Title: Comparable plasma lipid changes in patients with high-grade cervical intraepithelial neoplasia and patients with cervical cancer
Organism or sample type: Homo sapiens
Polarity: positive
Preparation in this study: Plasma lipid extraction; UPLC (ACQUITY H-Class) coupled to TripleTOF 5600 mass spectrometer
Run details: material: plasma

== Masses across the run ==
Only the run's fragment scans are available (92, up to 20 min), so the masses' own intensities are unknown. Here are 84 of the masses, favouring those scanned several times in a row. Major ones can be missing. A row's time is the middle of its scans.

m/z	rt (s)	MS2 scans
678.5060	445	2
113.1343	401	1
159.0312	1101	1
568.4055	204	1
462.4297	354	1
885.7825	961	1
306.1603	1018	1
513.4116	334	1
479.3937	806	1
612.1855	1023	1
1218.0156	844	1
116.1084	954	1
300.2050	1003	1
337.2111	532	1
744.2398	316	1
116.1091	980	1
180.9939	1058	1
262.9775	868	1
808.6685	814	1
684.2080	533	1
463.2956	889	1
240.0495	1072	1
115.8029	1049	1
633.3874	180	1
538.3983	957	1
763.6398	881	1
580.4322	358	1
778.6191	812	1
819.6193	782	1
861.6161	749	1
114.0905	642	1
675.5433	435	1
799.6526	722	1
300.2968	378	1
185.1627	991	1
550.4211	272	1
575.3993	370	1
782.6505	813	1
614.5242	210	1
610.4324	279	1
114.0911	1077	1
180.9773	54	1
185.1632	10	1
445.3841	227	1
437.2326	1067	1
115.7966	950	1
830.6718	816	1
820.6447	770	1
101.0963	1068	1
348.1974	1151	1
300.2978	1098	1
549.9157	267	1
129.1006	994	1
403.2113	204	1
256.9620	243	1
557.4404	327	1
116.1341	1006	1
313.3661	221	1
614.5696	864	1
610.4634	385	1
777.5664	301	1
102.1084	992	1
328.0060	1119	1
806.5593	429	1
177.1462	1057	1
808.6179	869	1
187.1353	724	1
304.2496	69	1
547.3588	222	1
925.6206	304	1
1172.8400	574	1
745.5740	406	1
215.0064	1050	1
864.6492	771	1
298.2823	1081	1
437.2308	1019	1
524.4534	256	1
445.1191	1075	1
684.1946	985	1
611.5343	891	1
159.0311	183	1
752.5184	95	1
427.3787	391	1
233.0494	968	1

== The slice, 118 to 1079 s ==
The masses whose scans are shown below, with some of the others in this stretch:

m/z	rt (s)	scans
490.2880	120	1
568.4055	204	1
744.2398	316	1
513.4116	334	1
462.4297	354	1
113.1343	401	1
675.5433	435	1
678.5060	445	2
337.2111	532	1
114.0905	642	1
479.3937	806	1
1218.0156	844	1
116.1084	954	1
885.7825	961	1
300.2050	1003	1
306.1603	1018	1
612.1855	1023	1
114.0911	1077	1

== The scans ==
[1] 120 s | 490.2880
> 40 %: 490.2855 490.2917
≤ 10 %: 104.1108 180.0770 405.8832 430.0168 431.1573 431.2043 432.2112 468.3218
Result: Ion formula probably C22H46NNaO7P+. A better scan would help confirm this.

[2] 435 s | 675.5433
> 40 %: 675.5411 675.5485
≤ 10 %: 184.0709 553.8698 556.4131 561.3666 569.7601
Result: Ion formula probably C37H76N2O6P+.

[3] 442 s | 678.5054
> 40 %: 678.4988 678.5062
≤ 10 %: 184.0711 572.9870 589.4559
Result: Ion formula probably C36H73NO8P+.

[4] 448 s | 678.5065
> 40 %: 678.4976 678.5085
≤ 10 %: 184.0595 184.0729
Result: Probably PC 28:0, C36H72NO8P, as [M+H]+.
Peak formulas, by exact mass:
678.5085: C36H73NO8P+ precursor
184.0729: C5H15NO4P+
184.0595: C8H10NO4+

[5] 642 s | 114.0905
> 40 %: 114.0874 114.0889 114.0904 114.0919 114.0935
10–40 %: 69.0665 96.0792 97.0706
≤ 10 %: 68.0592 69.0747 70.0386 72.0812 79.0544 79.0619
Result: Ion formula probably C6H12NO+.

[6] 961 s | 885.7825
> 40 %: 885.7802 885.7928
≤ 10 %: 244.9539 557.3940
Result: Ion formula C55H106NaO6+; adduct and structure open. This ion alone may not settle the call.

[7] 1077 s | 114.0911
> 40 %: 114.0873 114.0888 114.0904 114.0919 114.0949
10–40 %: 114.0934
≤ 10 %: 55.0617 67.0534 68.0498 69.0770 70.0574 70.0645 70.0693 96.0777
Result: Ion C6H12NO+, likely [M+H]+ of C6H11NO; structure open.

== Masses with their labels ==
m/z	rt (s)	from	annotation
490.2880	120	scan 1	tentatively C22H46NNaO7P+
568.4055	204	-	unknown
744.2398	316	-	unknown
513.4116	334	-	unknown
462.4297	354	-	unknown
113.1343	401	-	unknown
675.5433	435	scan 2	tentatively C37H76N2O6P+
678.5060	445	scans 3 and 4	likely PC 28:0, C36H72NO8P [M+H]+
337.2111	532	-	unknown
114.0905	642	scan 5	tentatively C6H12NO+
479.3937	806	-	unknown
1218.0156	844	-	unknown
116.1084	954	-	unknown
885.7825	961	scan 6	probably C55H106NaO6+
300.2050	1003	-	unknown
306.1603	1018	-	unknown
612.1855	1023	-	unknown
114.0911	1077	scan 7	probably C6H11NO [M+H]+